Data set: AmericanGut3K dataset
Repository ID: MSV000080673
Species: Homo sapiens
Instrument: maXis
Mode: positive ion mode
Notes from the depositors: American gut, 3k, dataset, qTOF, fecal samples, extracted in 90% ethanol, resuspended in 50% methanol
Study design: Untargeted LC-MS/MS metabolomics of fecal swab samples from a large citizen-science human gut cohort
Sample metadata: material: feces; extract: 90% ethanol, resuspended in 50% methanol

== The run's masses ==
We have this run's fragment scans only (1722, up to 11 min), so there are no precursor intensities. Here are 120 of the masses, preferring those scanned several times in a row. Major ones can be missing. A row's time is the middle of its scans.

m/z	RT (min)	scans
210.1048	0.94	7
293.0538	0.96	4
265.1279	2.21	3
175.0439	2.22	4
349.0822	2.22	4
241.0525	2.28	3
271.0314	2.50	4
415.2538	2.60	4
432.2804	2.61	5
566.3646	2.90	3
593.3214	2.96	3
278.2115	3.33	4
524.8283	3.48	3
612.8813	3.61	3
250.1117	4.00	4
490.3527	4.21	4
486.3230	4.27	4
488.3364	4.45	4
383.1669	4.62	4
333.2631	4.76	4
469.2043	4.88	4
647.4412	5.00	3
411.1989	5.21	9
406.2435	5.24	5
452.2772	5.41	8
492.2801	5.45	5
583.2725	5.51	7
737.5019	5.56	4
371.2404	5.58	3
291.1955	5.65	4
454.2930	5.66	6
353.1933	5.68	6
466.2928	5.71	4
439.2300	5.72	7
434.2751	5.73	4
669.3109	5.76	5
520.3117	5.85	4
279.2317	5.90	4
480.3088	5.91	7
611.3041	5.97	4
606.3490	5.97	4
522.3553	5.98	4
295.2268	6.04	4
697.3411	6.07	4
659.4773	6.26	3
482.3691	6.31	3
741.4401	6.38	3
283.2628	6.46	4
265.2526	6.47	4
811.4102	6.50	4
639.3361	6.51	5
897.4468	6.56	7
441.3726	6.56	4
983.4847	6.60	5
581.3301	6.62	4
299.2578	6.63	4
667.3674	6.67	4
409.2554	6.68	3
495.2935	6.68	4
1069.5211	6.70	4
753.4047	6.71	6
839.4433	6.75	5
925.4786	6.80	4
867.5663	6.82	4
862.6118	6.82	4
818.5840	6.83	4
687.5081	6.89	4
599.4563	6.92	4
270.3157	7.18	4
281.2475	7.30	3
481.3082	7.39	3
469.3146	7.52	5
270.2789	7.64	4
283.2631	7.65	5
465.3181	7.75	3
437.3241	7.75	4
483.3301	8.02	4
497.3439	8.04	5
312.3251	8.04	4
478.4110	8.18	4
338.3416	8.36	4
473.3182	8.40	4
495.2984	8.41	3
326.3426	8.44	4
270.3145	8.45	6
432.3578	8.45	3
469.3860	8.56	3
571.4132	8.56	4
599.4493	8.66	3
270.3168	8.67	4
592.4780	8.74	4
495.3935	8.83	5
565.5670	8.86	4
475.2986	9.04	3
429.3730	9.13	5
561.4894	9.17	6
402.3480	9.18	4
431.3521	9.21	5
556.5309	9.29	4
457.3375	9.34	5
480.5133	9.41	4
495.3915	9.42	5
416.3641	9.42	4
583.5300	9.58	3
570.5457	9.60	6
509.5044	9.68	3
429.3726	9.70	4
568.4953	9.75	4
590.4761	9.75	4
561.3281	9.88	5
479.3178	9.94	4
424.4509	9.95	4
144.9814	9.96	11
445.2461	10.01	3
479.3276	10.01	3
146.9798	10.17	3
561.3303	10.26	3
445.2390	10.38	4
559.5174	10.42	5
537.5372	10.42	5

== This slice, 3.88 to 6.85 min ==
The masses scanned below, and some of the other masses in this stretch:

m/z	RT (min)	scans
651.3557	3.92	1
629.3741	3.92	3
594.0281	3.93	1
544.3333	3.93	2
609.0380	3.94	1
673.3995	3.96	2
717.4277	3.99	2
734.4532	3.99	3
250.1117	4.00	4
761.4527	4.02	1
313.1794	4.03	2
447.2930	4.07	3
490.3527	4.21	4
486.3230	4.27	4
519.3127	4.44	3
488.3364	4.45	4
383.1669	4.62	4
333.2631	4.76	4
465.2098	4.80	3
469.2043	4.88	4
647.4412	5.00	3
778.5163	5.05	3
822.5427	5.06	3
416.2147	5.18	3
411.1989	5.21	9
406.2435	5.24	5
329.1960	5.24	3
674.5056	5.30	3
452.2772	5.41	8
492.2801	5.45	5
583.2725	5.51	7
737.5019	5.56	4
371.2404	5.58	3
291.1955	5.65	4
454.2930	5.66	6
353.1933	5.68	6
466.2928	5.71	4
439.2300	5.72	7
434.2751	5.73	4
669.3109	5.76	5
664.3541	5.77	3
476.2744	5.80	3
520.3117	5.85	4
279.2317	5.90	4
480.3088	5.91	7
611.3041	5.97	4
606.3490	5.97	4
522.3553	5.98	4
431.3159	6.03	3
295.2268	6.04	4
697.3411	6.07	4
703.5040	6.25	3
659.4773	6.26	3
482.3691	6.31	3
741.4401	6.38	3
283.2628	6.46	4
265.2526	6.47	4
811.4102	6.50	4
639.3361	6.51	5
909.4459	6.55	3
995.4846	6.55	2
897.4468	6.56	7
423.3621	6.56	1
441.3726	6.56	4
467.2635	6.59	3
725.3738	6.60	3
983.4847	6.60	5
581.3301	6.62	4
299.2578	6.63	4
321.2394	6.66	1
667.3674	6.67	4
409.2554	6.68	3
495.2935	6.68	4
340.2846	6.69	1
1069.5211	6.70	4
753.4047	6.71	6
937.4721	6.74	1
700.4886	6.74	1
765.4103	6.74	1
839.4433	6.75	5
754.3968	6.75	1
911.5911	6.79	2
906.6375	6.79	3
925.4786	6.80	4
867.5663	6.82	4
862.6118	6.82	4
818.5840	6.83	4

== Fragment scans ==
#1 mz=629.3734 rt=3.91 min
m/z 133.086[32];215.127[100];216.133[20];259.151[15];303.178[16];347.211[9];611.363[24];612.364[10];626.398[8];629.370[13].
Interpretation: Likely formula C29H56O14 ([M+H]+, ion C29H57O14+). A better scan would help confirm this. Estimated probability 0.71.
Candidates for C29H56O14 [M+H]+, with the chance of each: C#CCOCCOCCOCCOCCOCCOCCOCCOCCOCCOCCOCCOCCOCCO: 0.35; other: 0.65
Assigned peaks: 133.086 C6H13O3+; 215.127 C11H19O4+; 303.178 C15H27O6+; 611.363 C29H55O13+ (H2O lost); 629.370 C29H57O14+ precursor

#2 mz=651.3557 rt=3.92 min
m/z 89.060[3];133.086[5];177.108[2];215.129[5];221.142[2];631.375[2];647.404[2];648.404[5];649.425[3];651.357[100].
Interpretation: Appears at about the same time as scan 1, and the two masses fit one molecule, C29H56O14, as [M+H]+ there and [M+Na]+ here. So this ion is probably C29H56NaO14+.

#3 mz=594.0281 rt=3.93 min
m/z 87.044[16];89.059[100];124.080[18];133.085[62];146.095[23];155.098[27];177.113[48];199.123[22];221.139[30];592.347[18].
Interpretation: Small ions: 89.059 C4H9O2+, 87.044 C4H7O2+. Possible markers: 89.059 (polyethylene glycol unit).

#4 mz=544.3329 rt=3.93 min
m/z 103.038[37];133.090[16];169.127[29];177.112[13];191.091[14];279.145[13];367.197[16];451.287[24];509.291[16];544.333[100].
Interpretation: Small ions: 103.038 C4H7O3+.

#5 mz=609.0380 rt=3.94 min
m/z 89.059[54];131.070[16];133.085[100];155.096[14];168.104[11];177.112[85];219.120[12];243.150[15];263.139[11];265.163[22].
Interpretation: Small ions: 89.059 C4H9O2+. Possible markers: 89.059 (polyethylene glycol unit).

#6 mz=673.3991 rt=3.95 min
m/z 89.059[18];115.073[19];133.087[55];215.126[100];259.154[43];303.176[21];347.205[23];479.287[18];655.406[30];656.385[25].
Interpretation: Best ion formula, uncertain: C31H61O15+. A better scan would help confirm this.

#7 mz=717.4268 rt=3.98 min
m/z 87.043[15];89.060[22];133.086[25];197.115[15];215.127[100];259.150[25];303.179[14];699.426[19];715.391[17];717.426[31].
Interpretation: Likely formula C33H64O16 ([M+H]+, ion C33H65O16+). A better scan would help confirm this. Estimated probability 0.89.
Candidates for C33H64O16 [M+H]+, with the chance of each: O=C(O)CCCCCCCC(=O)OCCOCCOCCOCCOCCOCCOCCOCCOCCOCCOCCOCCO (in silico): 0.07; O=C(CCCCCCCC(=O)OCCOCCOCCOCCOCCOCCO)OCCOCCOCCOCCOCCOCCO (in silico): 0.03; other: 0.90
Assigned peaks: 89.060 C4H9O2+; 133.086 C6H13O3+; 215.127 C11H19O4+; 303.179 C15H27O6+; 717.426 C33H65O16+ precursor

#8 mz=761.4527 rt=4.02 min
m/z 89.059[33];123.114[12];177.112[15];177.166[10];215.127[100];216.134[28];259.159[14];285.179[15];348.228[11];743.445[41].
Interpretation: Likely formula C35H68O17 ([M+H]+, ion C35H69O17+). A better scan would help confirm this. Estimated probability 0.87.
Candidates for C35H68O17 [M+H]+, with the chance of each: O=C(O)CCCCCCCC(=O)OCCOCCOCCOCCOCCOCCOCCOCCOCCOCCOCCOCCOCCO (in silico): 0.15; other: 0.85
Assigned peaks: 89.059 C4H9O2+; 177.112 C8H17O4+; 215.127 C11H19O4+; 348.228 C21H32O4+•; 743.445 C35H67O16+ (H2O lost)

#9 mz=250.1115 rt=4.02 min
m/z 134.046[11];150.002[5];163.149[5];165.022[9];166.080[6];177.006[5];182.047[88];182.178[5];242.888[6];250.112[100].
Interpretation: Best ion formula, uncertain: C11H16N5S+. A better scan would help confirm this.

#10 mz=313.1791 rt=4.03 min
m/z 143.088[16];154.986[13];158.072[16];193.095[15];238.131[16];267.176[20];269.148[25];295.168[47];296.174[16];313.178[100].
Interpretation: Likely formula C20H24O3 ([M+H]+, ion C20H25O3+).

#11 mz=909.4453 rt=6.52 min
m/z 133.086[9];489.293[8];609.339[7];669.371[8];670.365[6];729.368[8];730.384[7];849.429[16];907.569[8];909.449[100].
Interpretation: Best ion formula, uncertain: C44H70NaO18+. Estimated probability 0.68.
Assigned peaks: 133.086 C6H13O3+; 609.339 C34H50NaO8+; 669.371 C31H57O15+; 670.365 C36H55NaO10+•; 730.384 C38H59NaO12+•; 849.429 C44H65O16+; 909.449 C44H70NaO18+ precursor

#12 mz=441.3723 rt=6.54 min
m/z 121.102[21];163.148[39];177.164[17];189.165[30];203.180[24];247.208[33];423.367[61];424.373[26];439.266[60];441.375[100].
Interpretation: Ion formula C30H49O2+; adduct and structure open. A better scan would help confirm this.

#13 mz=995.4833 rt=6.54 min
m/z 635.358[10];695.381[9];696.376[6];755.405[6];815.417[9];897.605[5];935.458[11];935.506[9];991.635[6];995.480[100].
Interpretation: Best ion formula, uncertain: C48H76NaO20+. Estimated probability 0.83.
Assigned peaks: 815.417 C42H64NaO14+; 935.458 C46H72NaO18+ (C2H4O2 lost); 995.480 C48H76NaO20+ precursor

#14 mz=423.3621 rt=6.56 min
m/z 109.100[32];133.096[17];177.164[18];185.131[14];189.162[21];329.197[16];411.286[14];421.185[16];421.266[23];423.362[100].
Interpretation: Best ion formula, uncertain: C30H47O+. Some main peaks are unassigned, so the spectrum may be mixed.

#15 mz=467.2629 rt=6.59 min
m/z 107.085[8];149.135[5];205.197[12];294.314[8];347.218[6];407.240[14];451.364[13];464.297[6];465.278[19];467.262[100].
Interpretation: Best ion formula, uncertain: C23H40NaO8+. A better scan would help confirm this.

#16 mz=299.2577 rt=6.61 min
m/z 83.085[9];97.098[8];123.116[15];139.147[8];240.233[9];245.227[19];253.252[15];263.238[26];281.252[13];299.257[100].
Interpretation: Ion formula C18H35O3+; adduct and structure open.

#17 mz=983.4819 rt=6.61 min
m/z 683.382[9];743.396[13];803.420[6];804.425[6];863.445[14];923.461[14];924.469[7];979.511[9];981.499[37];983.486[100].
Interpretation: Best ion formula, uncertain: C47H76NaO20+. Estimated probability 0.78.
Assigned peaks: 743.396 C39H60NaO12+; 804.425 C41H65NaO14+•; 863.445 C45H67O16+; 983.486 C47H76NaO20+ precursor

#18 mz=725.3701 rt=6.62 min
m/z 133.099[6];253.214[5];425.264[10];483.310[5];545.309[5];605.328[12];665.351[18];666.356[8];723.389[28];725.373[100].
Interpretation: Best ion formula, uncertain: C35H58NaO14+. A better scan would help confirm this. Estimated probability 0.81.
Assigned peaks: 425.264 C25H38NaO4+; 545.309 C29H46NaO8+; 725.373 C35H58NaO14+ precursor

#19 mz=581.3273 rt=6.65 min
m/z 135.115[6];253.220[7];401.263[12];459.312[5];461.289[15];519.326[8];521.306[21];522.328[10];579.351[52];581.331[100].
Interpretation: Neutral losses: C2H4O2 to 521.306, C6H12O6 to 401.263.

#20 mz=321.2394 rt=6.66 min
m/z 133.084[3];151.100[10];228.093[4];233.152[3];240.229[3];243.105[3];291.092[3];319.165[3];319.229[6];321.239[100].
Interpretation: Best ion formula, uncertain: C18H34NaO3+. A better scan would help confirm this.

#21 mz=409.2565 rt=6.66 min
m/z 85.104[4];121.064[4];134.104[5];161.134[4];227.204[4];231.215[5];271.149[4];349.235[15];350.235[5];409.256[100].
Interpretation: Best ion formula, uncertain: C21H38NaO6+. A better scan would help confirm this.

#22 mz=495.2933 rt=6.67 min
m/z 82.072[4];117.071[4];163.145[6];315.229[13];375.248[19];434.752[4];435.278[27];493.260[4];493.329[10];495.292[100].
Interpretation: Best ion formula, uncertain: C25H44NaO8+.

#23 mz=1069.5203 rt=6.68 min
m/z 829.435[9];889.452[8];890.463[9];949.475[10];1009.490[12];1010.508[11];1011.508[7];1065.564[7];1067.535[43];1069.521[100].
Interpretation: Best ion formula, uncertain: C51H82NaO22+. Estimated probability 0.59.
Assigned peaks: 889.452 C45H70NaO16+; 1009.490 C49H78NaO20+ (C2H4O2 lost); 1069.521 C51H82NaO22+ precursor

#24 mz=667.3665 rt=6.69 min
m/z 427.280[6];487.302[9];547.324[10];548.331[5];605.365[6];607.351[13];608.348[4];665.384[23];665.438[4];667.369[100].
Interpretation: Neutral losses: C6H12O6 to 487.302.

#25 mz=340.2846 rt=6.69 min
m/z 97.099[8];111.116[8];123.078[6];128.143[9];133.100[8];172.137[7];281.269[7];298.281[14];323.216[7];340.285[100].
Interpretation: Best ion formula, uncertain: C20H38NO3+.

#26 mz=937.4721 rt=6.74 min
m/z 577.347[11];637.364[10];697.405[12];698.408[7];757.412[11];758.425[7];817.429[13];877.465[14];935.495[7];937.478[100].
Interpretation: Best ion formula, uncertain: C46H74NaO18+. A better scan would help confirm this. Estimated probability 0.72.
Assigned peaks: 577.347 C34H50NaO6+; 637.364 C27H57O16+; 757.412 C40H62NaO12+; 817.429 C42H66NaO14+; 937.478 C46H74NaO18+ precursor

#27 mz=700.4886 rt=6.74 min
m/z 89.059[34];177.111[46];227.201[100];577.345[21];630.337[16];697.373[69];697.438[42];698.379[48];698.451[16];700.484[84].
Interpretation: Best ion formula, uncertain: C34H70NO13+. A better scan would help confirm this.

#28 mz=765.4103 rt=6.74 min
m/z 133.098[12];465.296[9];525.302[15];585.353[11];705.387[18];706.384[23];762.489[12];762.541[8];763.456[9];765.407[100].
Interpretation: Neutral losses: C2H4O2 to 705.387.

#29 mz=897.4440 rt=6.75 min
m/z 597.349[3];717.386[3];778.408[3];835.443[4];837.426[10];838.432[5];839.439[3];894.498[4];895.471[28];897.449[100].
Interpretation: Best ion formula, uncertain: C43H70NaO18+. A better scan would help confirm this.

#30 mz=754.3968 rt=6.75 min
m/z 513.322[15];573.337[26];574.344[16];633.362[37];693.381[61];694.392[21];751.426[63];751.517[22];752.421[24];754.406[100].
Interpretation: No confident match or formula.

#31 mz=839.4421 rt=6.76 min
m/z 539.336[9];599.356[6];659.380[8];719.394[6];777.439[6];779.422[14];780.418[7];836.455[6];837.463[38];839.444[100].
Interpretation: Best ion formula, uncertain: C41H68NaO16+. A better scan would help confirm this.

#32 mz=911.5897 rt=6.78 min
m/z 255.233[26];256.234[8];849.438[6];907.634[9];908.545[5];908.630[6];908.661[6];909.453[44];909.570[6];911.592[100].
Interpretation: Best ion formula, uncertain: C62H80NaO4+. This ion alone may not settle the call.

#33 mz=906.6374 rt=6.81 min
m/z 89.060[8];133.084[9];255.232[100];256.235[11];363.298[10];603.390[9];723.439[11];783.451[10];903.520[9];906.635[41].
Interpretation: Likely CCCCCCCCCCCCCC(=O)OCCOCCOCCOCCOCCOCCOCCOCCOCCOCCOCCOCCOCCOCCOCCO or a close isomer (C44H88O17, [M+NH4]+). A better scan would help confirm this. Estimated probability 0.73.
Assigned peaks: 89.060 C4H9O2+; 255.232 C16H31O2+; 603.390 C28H59O13+; 723.439 C32H67O17+; 906.635 C44H92NO17+ precursor

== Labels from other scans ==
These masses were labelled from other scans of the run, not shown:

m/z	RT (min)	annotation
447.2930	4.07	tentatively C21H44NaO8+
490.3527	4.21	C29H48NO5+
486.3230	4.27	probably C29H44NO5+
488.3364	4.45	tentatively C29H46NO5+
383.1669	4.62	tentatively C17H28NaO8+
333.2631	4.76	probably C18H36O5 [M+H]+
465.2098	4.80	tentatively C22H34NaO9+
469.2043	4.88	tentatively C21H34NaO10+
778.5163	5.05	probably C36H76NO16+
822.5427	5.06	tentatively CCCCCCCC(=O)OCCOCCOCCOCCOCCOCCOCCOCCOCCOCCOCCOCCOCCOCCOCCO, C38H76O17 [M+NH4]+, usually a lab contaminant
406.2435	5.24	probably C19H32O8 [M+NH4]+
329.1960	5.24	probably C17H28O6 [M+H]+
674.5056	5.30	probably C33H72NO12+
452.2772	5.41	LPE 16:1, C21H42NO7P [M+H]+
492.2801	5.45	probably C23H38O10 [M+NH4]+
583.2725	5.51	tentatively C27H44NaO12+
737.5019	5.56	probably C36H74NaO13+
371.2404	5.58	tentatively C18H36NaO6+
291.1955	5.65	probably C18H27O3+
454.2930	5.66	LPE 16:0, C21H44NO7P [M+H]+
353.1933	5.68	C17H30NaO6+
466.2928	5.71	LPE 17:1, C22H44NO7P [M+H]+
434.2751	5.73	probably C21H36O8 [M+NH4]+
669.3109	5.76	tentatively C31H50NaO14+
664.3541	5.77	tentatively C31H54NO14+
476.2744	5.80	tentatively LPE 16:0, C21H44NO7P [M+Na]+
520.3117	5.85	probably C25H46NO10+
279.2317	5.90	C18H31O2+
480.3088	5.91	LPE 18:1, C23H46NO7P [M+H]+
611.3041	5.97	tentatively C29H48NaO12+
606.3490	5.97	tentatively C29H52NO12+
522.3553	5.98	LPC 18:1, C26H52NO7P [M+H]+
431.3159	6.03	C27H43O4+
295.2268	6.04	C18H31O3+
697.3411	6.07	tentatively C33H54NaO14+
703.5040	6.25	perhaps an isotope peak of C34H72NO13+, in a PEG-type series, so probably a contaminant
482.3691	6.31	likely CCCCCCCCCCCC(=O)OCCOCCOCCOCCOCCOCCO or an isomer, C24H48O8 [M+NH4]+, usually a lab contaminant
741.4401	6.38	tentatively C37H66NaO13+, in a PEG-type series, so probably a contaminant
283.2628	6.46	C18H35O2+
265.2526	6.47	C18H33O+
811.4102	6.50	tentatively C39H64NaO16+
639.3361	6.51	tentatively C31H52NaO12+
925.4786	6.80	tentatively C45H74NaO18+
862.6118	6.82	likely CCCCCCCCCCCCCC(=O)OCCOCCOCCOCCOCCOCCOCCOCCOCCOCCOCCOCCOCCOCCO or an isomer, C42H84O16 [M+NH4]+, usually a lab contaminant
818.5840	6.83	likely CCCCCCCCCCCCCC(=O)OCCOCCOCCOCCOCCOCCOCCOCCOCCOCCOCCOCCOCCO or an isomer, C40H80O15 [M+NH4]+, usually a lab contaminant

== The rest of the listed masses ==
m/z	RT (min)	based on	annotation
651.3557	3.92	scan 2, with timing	probably [M+Na]+ of the molecule that gives 629.3741 (C29H56O14), in a PEG-type series, so probably a contaminant
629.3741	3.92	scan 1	probably C29H56O14 [M+H]+, in a PEG-type series, so probably a contaminant
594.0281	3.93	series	likely an ethoxylated polymer, one of a series 44.026 Da apart in neutral mass
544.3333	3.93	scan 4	unknown
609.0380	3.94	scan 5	unknown
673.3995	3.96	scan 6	tentatively C31H61O15+, in a PEG-type series, so probably a contaminant
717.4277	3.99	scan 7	probably C33H64O16 [M+H]+, in a PEG-type series, so probably a contaminant
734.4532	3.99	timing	probably [M+NH4]+ of the molecule that gives 717.4277 (C33H64O16), in a PEG-type series, so probably a contaminant
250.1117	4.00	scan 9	tentatively C11H16N5S+
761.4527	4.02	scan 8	probably C35H68O17 [M+H]+, in a PEG-type series, so probably a contaminant
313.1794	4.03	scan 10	probably C20H24O3 [M+H]+
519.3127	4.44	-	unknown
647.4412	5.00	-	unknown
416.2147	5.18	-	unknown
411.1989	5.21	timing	probably [M+Na]+ of the molecule that gives 406.2435 (C19H32O8)
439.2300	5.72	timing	probably [M+Na]+ of the molecule that gives 434.2751 (C21H36O8)
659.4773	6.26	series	likely an ethoxylated polymer, one of a series 44.026 Da apart in neutral mass
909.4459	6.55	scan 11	tentatively C44H70NaO18+
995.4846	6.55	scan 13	tentatively C48H76NaO20+
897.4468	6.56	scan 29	tentatively C43H70NaO18+
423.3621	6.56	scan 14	tentatively C30H47O+ (the spectrum may be mixed)
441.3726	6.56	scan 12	probably C30H49O2+
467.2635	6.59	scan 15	tentatively C23H40NaO8+
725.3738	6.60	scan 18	tentatively C35H58NaO14+
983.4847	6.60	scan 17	tentatively C47H76NaO20+
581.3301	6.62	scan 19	unknown
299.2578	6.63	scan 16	probably C18H35O3+
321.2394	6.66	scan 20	tentatively C18H34NaO3+
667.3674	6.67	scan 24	unknown
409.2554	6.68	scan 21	tentatively C21H38NaO6+
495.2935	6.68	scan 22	tentatively C25H44NaO8+
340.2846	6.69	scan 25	tentatively C20H38NO3+
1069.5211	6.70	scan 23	tentatively C51H82NaO22+
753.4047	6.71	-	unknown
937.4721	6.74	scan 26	tentatively C46H74NaO18+
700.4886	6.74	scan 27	tentatively C34H70NO13+
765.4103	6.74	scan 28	unknown
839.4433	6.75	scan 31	tentatively C41H68NaO16+
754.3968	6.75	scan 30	unknown
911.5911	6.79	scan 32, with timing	tentatively C62H80NaO4+, though it may just be [M+Na]+ of the molecule that gives 906.6375 (C44H88O17), usually a lab contaminant
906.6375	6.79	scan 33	likely CCCCCCCCCCCCCC(=O)OCCOCCOCCOCCOCCOCCOCCOCCOCCOCCOCCOCCOCCOCCOCCO or an isomer, C44H88O17 [M+NH4]+, usually a lab contaminant
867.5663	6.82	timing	probably [M+Na]+ of the molecule that gives 862.6118 (C42H84O16), usually a lab contaminant

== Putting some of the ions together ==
- At 3.92 min, 2 masses probably come from one molecule, C29H56O14, in a PEG-type series, so probably a contaminant: 629.3741 [M+H]+ and 651.3557 [M+Na]+.
- At 3.99 min, 2 masses probably come from one molecule, C33H64O16, in a PEG-type series, so probably a contaminant: 717.4277 [M+H]+ and 734.4532 [M+NH4]+.
- At 5.24 min, 2 masses probably come from one molecule, C19H32O8: 406.2435 [M+NH4]+ and 411.1989 [M+Na]+.
- At 5.73 min, 2 masses probably come from one molecule, C21H36O8: 434.2751 [M+NH4]+ and 439.2300 [M+Na]+.
- At 6.82 min, 2 masses probably come from one molecule, likely CCCCCCCCCCCCCC(=O)OCCOCCOCCOCCOCCOCCOCCOCCOCCOCCOCCOCCOCCOCCO or an isomer (C42H84O16), usually a lab contaminant: 862.6118 [M+NH4]+ and 867.5663 [M+Na]+.